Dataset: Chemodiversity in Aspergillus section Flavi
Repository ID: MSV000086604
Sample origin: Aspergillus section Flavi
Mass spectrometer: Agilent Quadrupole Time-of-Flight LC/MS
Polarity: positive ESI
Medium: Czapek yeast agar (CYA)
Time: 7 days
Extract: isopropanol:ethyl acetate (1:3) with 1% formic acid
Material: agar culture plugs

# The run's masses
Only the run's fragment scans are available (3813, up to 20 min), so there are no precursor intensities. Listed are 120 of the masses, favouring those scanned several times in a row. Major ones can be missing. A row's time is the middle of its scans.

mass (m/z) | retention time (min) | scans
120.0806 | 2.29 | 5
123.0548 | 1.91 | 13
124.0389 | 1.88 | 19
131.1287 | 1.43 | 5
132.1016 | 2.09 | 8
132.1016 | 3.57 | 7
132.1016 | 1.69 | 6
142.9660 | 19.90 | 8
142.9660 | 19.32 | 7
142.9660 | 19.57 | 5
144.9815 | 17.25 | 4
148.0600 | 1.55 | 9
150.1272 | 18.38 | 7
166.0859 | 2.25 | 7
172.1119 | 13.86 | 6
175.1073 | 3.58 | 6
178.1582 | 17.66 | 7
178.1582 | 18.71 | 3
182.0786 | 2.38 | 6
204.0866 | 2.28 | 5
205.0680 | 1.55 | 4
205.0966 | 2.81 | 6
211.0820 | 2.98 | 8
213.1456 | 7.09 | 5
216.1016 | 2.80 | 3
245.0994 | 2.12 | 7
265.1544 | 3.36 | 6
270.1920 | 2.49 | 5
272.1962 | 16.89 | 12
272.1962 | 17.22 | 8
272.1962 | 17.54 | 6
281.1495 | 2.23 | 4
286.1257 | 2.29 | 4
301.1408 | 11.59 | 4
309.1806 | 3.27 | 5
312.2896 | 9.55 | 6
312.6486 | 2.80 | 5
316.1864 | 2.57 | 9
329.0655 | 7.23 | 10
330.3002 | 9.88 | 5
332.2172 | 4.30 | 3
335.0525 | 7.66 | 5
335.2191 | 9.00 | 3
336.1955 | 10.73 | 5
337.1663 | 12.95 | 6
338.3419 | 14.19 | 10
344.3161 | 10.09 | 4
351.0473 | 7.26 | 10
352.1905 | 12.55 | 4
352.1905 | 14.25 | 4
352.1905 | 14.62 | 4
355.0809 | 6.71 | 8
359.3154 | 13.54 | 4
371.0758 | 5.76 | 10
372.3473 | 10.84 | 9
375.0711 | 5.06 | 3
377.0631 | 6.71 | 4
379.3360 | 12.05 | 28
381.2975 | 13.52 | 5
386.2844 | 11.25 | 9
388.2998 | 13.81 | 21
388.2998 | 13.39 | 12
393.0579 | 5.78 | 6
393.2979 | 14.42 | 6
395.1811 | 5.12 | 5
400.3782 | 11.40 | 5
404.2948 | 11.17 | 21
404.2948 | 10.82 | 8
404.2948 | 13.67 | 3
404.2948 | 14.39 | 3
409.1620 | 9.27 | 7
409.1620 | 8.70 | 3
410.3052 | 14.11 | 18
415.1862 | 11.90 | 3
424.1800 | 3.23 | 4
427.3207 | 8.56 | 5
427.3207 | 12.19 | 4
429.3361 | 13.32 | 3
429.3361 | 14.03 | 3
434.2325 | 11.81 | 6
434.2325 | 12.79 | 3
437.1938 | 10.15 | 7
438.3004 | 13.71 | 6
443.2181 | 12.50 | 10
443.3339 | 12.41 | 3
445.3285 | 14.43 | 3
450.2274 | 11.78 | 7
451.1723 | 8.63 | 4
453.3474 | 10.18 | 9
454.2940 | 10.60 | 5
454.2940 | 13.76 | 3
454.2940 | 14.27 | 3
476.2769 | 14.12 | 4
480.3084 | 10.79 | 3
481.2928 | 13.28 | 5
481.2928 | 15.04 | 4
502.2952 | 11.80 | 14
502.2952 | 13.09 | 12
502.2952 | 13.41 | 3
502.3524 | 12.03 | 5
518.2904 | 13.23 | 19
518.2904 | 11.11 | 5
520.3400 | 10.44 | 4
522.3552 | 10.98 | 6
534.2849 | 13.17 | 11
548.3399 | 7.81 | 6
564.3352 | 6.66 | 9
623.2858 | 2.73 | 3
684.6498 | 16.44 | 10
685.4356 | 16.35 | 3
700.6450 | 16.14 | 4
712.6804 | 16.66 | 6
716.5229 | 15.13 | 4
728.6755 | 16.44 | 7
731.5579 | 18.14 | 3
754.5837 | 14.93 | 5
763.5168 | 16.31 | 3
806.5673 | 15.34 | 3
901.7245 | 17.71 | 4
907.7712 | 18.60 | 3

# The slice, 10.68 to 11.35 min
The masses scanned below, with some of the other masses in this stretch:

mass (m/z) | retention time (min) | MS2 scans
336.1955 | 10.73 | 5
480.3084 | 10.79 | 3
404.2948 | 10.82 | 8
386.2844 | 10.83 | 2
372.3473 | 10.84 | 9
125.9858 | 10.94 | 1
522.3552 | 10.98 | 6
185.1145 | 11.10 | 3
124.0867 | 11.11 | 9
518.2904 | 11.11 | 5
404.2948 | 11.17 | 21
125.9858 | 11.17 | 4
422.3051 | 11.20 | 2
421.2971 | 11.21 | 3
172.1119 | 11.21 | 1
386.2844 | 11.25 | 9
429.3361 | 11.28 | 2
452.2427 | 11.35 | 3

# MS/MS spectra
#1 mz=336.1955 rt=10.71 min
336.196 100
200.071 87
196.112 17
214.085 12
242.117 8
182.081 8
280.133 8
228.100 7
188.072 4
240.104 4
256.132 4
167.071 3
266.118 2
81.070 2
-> Tentatively CC=CC1Oc2c(-c3ccccc3)c[nH]c(=O)c2C2C(C)CCCC12 (C22H25NO2, [M+H]+).
Fragment ions:
336.196 precursor
280.133 C18H18NO2+ (C4H8 lost)
256.132 C16H18NO2+ (C6H8 lost)
242.117 C15H16NO2+ (C7H10 lost)
228.100 C14H14NO2+
214.085 C13H12NO2+
200.071 C12H10NO2+
196.112 C14H14N+
Chance of each structure for C22H25NO2 [M+H]+:
CC=CC1Oc2c(-c3ccccc3)c[nH]c(=O)c2C2C(C)CCCC12: 0.57
CC1CCCC2C=CC(C)C3(C(=O)NC=C(c4ccccc4)C3=O)C12: 0.03
other: 0.40

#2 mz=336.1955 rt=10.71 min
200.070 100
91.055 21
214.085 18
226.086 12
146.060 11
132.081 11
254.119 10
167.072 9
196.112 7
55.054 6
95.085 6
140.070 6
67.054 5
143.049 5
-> [M+H]+ of C22H25NO2; a weak lead is CC=CC1Oc2c(-c3ccccc3)c[nH]c(=O)c2C2C(C)CCCC12 or something close to it.
Fragment ions:
254.119 C16H16NO2+ (C6H10 lost)
226.086 C14H12NO2+
214.085 C13H12NO2+
200.070 C12H10NO2+
196.112 C14H14N+
146.060 C9H8NO+
143.049 C10H7O+
140.070 C7H10NO2+
132.081 C9H10N+
95.085 C7H11+
91.055 C7H7+
67.054 C5H7+
55.054 C4H7+
Chance of each structure for C22H25NO2 [M+H]+:
CC=CC1Oc2c(-c3ccccc3)c[nH]c(=O)c2C2C(C)CCCC12: 0.23
CC1CCCC2C=CC(C)C3(C(=O)NC=C(c4ccccc4)C3=O)C12: 0.13
CC=CC1Oc2c(-c3ccccc3)c[nH]c(=O)c2C2CC(C)CCC12: 0.03
C=C1CC(C)CC2(C)C(C)Oc3c(-c4ccccc4)c[nH]c(=O)c3C12 (in silico): 0.03
other: 0.58

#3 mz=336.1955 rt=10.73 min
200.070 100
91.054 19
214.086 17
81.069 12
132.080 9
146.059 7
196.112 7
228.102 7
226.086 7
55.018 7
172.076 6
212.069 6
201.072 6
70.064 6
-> [M+H]+ of C22H25NO2; a weak lead is CC=CC1Oc2c(-c3ccccc3)c[nH]c(=O)c2C2C(C)CCCC12 or something close to it.
Fragment ions:
228.102 C14H14NO2+
226.086 C14H12NO2+
214.086 C13H12NO2+
212.069 C13H10NO2+
200.070 C12H10NO2+
196.112 C14H14N+
172.076 C11H10NO+
146.059 C9H8NO+
132.080 C9H10N+
91.054 C7H7+
81.069 C6H9+
70.064 C4H8N+
55.018 C3H3O+
Chance of each structure for C22H25NO2 [M+H]+:
CC=CC1Oc2c(-c3ccccc3)c[nH]c(=O)c2C2C(C)CCCC12: 0.23
CC1CCCC2C=CC(C)C3(C(=O)NC=C(c4ccccc4)C3=O)C12: 0.13
CC=CC1Oc2c(-c3ccccc3)c[nH]c(=O)c2C2CC(C)CCC12: 0.03
C=C1CC(C)CC2(C)C(C)Oc3c(-c4ccccc4)c[nH]c(=O)c3C12 (in silico): 0.03
other: 0.58

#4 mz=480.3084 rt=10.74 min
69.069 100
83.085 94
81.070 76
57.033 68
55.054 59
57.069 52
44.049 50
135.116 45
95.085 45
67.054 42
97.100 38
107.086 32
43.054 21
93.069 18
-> Likely the lipid LPE 18:1 (C23H46NO7P, [M+H]+).
Fragment ions:
135.116 C10H15+
107.086 C8H11+
97.100 C7H13+
95.085 C7H11+
93.069 C7H9+
83.085 C6H11+
81.070 C6H9+
69.069 C5H9+
67.054 C5H7+
57.069 C4H9+
57.033 C3H5O+
55.054 C4H7+
44.049 C2H6N+
43.054 C3H7+

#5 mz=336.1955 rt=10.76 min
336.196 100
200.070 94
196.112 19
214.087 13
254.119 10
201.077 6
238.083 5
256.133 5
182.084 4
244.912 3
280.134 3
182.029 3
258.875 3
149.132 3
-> Tentatively CC=CC1Oc2c(-c3ccccc3)c[nH]c(=O)c2C2C(C)CCCC12 (C22H25NO2, [M+H]+).
Fragment ions:
336.196 precursor
256.133 C16H18NO2+ (C6H8 lost)
254.119 C16H16NO2+ (C6H10 lost)
214.087 C13H12NO2+
200.070 C12H10NO2+
196.112 C14H14N+
Chance of each structure for C22H25NO2 [M+H]+:
CC=CC1Oc2c(-c3ccccc3)c[nH]c(=O)c2C2C(C)CCCC12: 0.56
CC1CCCC2C=CC(C)C3(C(=O)NC=C(c4ccccc4)C3=O)C12: 0.03
other: 0.41

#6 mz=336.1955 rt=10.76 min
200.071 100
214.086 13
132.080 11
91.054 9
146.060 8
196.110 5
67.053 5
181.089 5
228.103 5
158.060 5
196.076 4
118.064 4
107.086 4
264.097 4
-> [M+H]+ of C22H25NO2; a weak lead is CC=CC1Oc2c(-c3ccccc3)c[nH]c(=O)c2C2C(C)CCCC12 or something close to it.
Fragment ions:
214.086 C13H12NO2+
200.071 C12H10NO2+
196.110 C14H14N+
196.076 C13H10NO+
158.060 C10H8NO+
146.060 C9H8NO+
132.080 C9H10N+
118.064 C8H8N+
91.054 C7H7+
67.053 C5H7+
Chance of each structure for C22H25NO2 [M+H]+:
CC=CC1Oc2c(-c3ccccc3)c[nH]c(=O)c2C2C(C)CCCC12: 0.23
CC1CCCC2C=CC(C)C3(C(=O)NC=C(c4ccccc4)C3=O)C12: 0.13
CC=CC1Oc2c(-c3ccccc3)c[nH]c(=O)c2C2CC(C)CCC12: 0.03
C=C1CC(C)CC2(C)C(C)Oc3c(-c4ccccc4)c[nH]c(=O)c3C12 (in silico): 0.03
other: 0.58

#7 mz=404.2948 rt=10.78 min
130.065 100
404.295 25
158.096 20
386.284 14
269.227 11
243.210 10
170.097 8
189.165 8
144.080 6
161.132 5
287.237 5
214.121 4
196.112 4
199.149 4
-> C28H38NO+; most likely C28H37NO as [M+H]+. No structure assigned.
Fragment ions:
404.295 precursor
386.284 C28H36N+ (H2O lost)
287.237 C20H31O+
269.227 C20H29+
243.210 C18H27+
214.121 C14H16NO+
196.112 C14H14N+
189.165 C14H21+
170.097 C12H12N+
161.132 C12H17+
158.096 C11H12N+
144.080 C10H10N+
130.065 C9H8N+

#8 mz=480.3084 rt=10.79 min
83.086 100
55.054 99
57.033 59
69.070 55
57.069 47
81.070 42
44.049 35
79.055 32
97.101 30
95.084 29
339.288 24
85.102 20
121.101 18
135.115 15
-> Likely the lipid LPE 18:1 (C23H46NO7P, [M+H]+).
Fragment ions:
339.288 C21H39O3+
121.101 C9H13+
97.101 C7H13+
95.084 C7H11+
85.102 C6H13+
83.086 C6H11+
81.070 C6H9+
79.055 C6H7+
69.070 C5H9+
57.069 C4H9+
57.033 C3H5O+
55.054 C4H7+
44.049 C2H6N+

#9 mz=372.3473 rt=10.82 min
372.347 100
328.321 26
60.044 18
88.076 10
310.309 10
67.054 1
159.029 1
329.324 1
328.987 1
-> Ion formula probably C22H46NO3+.
Fragment ions:
372.347 precursor
328.321 C20H42NO2+ (C2H4O lost)
310.309 C20H40NO+ (C2H6O2 lost)
88.076 C4H10NO+
67.054 C5H7+
60.044 C2H6NO+

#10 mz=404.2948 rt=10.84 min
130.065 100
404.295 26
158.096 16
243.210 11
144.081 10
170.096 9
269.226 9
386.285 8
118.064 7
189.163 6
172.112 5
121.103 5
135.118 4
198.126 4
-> C28H38NO+; most likely C28H37NO as [M+H]+. No structure assigned.
Fragment ions:
404.295 precursor
386.285 C28H36N+ (H2O lost)
269.226 C20H29+
243.210 C18H27+
198.126 C14H16N+
189.163 C14H21+
172.112 C12H14N+
170.096 C12H12N+
158.096 C11H12N+
144.081 C10H10N+
130.065 C9H8N+
118.064 C8H8N+

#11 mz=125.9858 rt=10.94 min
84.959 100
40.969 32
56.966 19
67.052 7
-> Reads as inorganic or metal-containing ion.

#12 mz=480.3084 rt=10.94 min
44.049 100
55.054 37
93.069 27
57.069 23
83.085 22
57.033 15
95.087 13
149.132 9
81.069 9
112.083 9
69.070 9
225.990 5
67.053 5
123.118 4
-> A weak lead: LPE 18:1, C23H46NO7P, [M+H]+.
Fragment ions:
149.132 C11H17+
93.069 C7H9+
83.085 C6H11+
81.069 C6H9+
69.070 C5H9+
67.053 C5H7+
57.069 C4H9+
57.033 C3H5O+
55.054 C4H7+
44.049 C2H6N+

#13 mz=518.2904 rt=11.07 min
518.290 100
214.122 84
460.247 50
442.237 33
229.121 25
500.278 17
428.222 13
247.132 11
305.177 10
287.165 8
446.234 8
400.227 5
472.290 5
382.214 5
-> C32H40NO5+; most likely C32H39NO5 as [M+H]+. No structure assigned. Likely class: Naphthopyrans.
Fragment ions:
518.290 precursor
500.278 C32H38NO4+ (H2O lost)
460.247 C29H34NO4+ (C3H6O lost)
446.234 C28H32NO4+ (C4H8O lost)
442.237 C29H32NO3+ (C3H8O2 lost)
428.222 C28H30NO3+ (C4H10O2 lost)
400.227 C27H30NO2+
382.214 C27H28NO+
287.165 C18H23O3+
247.132 C15H19O3+
229.121 C15H17O2+
214.122 C14H16NO+

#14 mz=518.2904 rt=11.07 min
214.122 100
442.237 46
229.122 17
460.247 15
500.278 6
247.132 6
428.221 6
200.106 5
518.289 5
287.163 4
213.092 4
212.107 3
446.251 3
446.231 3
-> C32H40NO5+; most likely C32H39NO5 as [M+H]+. No structure assigned. Likely class: Naphthopyrans.
Fragment ions:
518.289 precursor
500.278 C32H38NO4+ (H2O lost)
460.247 C29H34NO4+ (C3H6O lost)
442.237 C29H32NO3+ (C3H8O2 lost)
428.221 C28H30NO3+ (C4H10O2 lost)
287.163 C18H23O3+
247.132 C15H19O3+
229.122 C15H17O2+
214.122 C14H16NO+
200.106 C13H14NO+

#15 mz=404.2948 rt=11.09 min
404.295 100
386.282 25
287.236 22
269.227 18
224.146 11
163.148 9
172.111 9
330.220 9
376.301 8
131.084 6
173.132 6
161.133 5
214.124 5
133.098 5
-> Ion formula probably C28H38NO+.
Fragment ions:
404.295 precursor
386.282 C28H36N+ (H2O lost)
376.301 C27H38N+ (CO lost)
330.220 C24H28N+ (C4H10O lost)
287.236 C20H31O+
269.227 C20H29+
173.132 C13H17+
172.111 C12H14N+
163.148 C12H19+
131.084 C10H11+
Chance of each structure:
CC1=CCC(O)C23CC=C(C(C)C)C(c4c[nH]c5ccccc45)C2C(C)CCC13C as [M+H]+: 0.10
C=C(C)C1CCC23C(O)CCC(C)C2(C)C(O)CC(C)C3C1c1c[nH]c2ccccc12 as [M+H-H2O]+: 0.08
10,23-dihydro-24,25-dehydroaflavinine, C=C(C)C1=CCC23C(O)CCC(C)C2(C)CCC(C)C3C1c1c[nH]c2ccccc12 as [M+H]+: 0.06
other: 0.76

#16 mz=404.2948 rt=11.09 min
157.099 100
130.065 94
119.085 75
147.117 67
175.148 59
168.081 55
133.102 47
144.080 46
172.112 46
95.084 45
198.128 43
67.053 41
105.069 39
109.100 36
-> C28H38NO+; most likely C28H37NO as [M+H]+. No structure assigned.
Fragment ions:
198.128 C14H16N+
175.148 C13H19+
172.112 C12H14N+
168.081 C12H10N+
147.117 C11H15+
144.080 C10H10N+
133.102 C10H13+
130.065 C9H8N+
119.085 C9H11+
109.100 C8H13+
105.069 C8H9+
95.084 C7H11+
67.053 C5H7+

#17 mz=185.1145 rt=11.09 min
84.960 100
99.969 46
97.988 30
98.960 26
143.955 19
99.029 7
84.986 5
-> Reads as inorganic or metal-containing ion.

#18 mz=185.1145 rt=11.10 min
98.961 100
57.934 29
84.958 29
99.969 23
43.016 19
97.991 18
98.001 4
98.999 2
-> Reads as inorganic or metal-containing ion.

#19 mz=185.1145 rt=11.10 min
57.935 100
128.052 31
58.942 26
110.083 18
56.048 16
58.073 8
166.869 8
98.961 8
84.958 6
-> Reads as inorganic or metal-containing ion. A better scan would help confirm this.

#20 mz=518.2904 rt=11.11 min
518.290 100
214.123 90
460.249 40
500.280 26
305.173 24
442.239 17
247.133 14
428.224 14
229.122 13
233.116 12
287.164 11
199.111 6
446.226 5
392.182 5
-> C32H40NO5+; most likely C32H39NO5 as [M+H]+. No structure assigned. Likely class: Naphthopyrans.
Fragment ions:
518.290 precursor
500.280 C32H38NO4+ (H2O lost)
460.249 C29H34NO4+ (C3H6O lost)
442.239 C29H32NO3+ (C3H8O2 lost)
428.224 C28H30NO3+ (C4H10O2 lost)
392.182 C24H26NO4+
305.173 C18H25O4+
287.164 C18H23O3+
247.133 C15H19O3+
233.116 C14H17O3+
229.122 C15H17O2+
214.123 C14H16NO+
199.111 C14H15O+

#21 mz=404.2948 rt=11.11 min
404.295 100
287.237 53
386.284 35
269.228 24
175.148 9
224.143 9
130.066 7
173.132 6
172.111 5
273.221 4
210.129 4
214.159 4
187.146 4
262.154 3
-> C28H38NO+; most likely C28H37NO as [M+H]+. No structure assigned.
Fragment ions:
404.295 precursor
386.284 C28H36N+ (H2O lost)
287.237 C20H31O+
273.221 C19H29O+
224.143 C16H18N+
214.159 C15H20N+
210.129 C15H16N+
175.148 C13H19+
173.132 C13H17+
172.111 C12H14N+
130.066 C9H8N+
Chance of each structure for C28H37NO [M+H]+:
CC1=CCC(O)C23CC=C(C(C)C)C(c4c[nH]c5ccccc45)C2C(C)CCC13C: 0.27
other: 0.73

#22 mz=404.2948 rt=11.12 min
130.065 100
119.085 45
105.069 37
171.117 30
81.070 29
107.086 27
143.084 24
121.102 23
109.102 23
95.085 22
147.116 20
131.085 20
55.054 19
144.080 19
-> C28H38NO+; most likely C28H37NO as [M+H]+. No structure assigned.
Fragment ions:
171.117 C13H15+
147.116 C11H15+
144.080 C10H10N+
143.084 C11H11+
131.085 C10H11+
130.065 C9H8N+
121.102 C9H13+
119.085 C9H11+
109.102 C8H13+
107.086 C8H11+
105.069 C8H9+
95.085 C7H11+
81.070 C6H9+
55.054 C4H7+

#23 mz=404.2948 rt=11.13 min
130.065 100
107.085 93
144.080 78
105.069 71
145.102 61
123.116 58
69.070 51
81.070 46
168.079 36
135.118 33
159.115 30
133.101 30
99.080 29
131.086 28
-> C28H38NO+; most likely C28H37NO as [M+H]+. No structure assigned. Likely class: Prenol lipids. A better scan would help confirm this.
Fragment ions:
168.079 C12H10N+
144.080 C10H10N+
135.118 C10H15+
133.101 C10H13+
131.086 C10H11+
130.065 C9H8N+
123.116 C9H15+
107.085 C8H11+
105.069 C8H9+
99.080 C6H11O+
81.070 C6H9+
69.070 C5H9+
Chance of each structure for C28H37NO [M+H]+:
CC1=CCC(O)C23CC=C(C(C)C)C(c4c[nH]c5ccccc45)C2C(C)CCC13C: 0.26
Dihydrotubingensin B, CC(C)C12CCC3(C)C(C)CCC(O)C3(CC1)C1=C2Cc2[nH]c3ccccc3c2C1: 0.04
other: 0.70

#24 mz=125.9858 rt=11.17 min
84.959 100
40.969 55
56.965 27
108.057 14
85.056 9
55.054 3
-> Reads as inorganic or metal-containing ion.

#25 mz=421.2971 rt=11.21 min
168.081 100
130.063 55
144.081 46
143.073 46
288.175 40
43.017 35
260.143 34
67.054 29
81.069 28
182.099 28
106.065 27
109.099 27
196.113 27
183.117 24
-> Fragments with one fitting formula: 144.081 C10H10N+, 106.065 C7H8N+, 67.054 C5H7+, 43.017 C2H3O+.

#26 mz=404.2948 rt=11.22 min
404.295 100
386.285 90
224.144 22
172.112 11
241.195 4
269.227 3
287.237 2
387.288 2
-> Ion formula C28H38NO+; adduct and structure open. Likely class: Prenol lipids.
Fragment ions:
404.295 precursor
386.285 C28H36N+ (H2O lost)
241.195 C18H25+
224.144 C16H18N+
172.112 C12H14N+

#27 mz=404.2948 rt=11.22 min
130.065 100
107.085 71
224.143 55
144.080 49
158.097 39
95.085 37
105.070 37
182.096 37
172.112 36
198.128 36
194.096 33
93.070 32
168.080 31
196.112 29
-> Ion formula C28H38NO+; adduct and structure open.
Fragment ions:
224.143 C16H18N+
198.128 C14H16N+
196.112 C14H14N+
194.096 C14H12N+
182.096 C13H12N+
172.112 C12H14N+
168.080 C12H10N+
158.097 C11H12N+
144.080 C10H10N+
130.065 C9H8N+
107.085 C8H11+
105.070 C8H9+
95.085 C7H11+
93.070 C7H9+

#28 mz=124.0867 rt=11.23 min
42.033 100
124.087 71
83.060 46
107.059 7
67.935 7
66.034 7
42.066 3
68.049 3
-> Ion formula C6H10N3+; adduct and structure open.
Fragment ions:
124.087 precursor
107.059 C6H7N2+ (NH3 lost)
83.060 C4H7N2+ (C2H3N lost)
66.034 C4H4N+ (C2H6N2 lost)
42.033 C2H4N+ (C4H6N2 lost)

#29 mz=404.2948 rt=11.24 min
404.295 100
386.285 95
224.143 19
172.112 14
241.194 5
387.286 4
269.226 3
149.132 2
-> Ion formula C28H38NO+; adduct and structure open. Likely class: Prenol lipids.
Fragment ions:
404.295 precursor
386.285 C28H36N+ (H2O lost)
241.194 C18H25+
224.143 C16H18N+
172.112 C12H14N+

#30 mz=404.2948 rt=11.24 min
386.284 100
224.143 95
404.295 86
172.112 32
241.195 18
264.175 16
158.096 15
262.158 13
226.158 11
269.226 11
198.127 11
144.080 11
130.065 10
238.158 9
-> Ion formula C28H38NO+; adduct and structure open. Likely class: Prenol lipids.
Fragment ions:
404.295 precursor
386.284 C28H36N+ (H2O lost)
269.226 C20H29+
264.175 C19H22N+
262.158 C19H20N+
241.195 C18H25+
238.158 C17H20N+
226.158 C16H20N+
224.143 C16H18N+
198.127 C14H16N+
172.112 C12H14N+
158.096 C11H12N+
144.080 C10H10N+
130.065 C9H8N+

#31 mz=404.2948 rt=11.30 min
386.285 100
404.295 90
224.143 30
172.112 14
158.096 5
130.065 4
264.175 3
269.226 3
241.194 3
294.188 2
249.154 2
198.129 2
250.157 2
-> C28H38NO+; most likely C28H37NO as [M+H]+. No structure assigned. Likely class: Prenol lipids.
Fragment ions:
404.295 precursor
386.285 C28H36N+ (H2O lost)
224.143 C16H18N+
172.112 C12H14N+
158.096 C11H12N+
Chance of each structure for C28H37NO [M+H]+:
CC1=CCC(O)C23CC=C(C(C)C)C(c4c[nH]c5ccccc45)C2C(C)CCC13C: 0.24
Dihydrotubingensin B, CC(C)C12CCC3(C)C(C)CCC(O)C3(CC1)C1=C2Cc2[nH]c3ccccc3c2C1: 0.05
other: 0.71

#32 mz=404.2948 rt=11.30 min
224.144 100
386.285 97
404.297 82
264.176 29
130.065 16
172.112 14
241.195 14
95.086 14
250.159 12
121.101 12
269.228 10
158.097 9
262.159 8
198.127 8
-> C28H38NO+; most likely C28H37NO as [M+H]+. No structure assigned. Likely class: Prenol lipids.
Fragment ions:
404.297 precursor
386.285 C28H36N+ (H2O lost)
269.228 C20H29+
264.176 C19H22N+
262.159 C19H20N+
250.159 C18H20N+
241.195 C18H25+
224.144 C16H18N+
198.127 C14H16N+
172.112 C12H14N+
158.097 C11H12N+
130.065 C9H8N+
121.101 C9H13+
95.086 C7H11+
Chance of each structure for C28H37NO [M+H]+:
CC(C)C1=C(c2c[nH]c3ccccc23)C2C(C)CCC3(C)C(C)CCC(O)C23C=C1 (in silico): 0.07
Dihydrotubingensin B, CC(C)C12CCC3(C)C(C)CCC(O)C3(CC1)C1=C2Cc2[nH]c3ccccc3c2C1: 0.05
other: 0.88

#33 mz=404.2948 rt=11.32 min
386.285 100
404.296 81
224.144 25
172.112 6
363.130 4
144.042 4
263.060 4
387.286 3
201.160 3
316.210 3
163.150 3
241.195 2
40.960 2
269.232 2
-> C28H38NO+; most likely C28H37NO as [M+H]+. No structure assigned. Likely class: Prenol lipids.
Fragment ions:
404.296 precursor
386.285 C28H36N+ (H2O lost)
224.144 C16H18N+
172.112 C12H14N+
Chance of each structure for C28H37NO [M+H]+:
CC1=CCC(O)C23CC=C(C(C)C)C(c4c[nH]c5ccccc45)C2C(C)CCC13C: 0.24
Dihydrotubingensin B, CC(C)C12CCC3(C)C(C)CCC(O)C3(CC1)C1=C2Cc2[nH]c3ccccc3c2C1: 0.05
other: 0.71

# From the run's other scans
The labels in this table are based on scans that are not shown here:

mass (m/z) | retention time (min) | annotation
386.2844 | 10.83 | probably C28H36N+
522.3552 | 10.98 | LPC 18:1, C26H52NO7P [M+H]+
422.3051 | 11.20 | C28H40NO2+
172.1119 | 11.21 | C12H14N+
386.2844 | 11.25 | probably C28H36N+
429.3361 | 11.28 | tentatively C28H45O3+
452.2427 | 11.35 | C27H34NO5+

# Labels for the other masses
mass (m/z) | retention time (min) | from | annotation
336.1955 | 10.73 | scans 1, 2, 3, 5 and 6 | tentatively CC=CC1Oc2c(-c3ccccc3)c[nH]c(=O)c2C2C(C)CCCC12, C22H25NO2 [M+H]+
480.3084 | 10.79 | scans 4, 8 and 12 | likely LPE 18:1, C23H46NO7P [M+H]+
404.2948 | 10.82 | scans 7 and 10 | probably C28H37NO [M+H]+
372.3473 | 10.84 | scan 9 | tentatively C22H46NO3+
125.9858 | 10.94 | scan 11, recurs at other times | probably an inorganic or metal-containing ion (perhaps background, or a peak's tail)
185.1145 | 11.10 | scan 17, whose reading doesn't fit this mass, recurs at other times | unlabelled (perhaps background, or a peak's tail)
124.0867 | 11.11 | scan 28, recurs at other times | C6H10N3+ (perhaps background, or a peak's tail)
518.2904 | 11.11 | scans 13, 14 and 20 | probably C32H39NO5 [M+H]+
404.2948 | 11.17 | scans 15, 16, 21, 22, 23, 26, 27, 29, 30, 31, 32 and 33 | probably C28H37NO [M+H]+
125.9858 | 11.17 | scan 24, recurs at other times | probably an inorganic or metal-containing ion (perhaps background, or a peak's tail)
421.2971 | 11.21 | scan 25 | unlabelled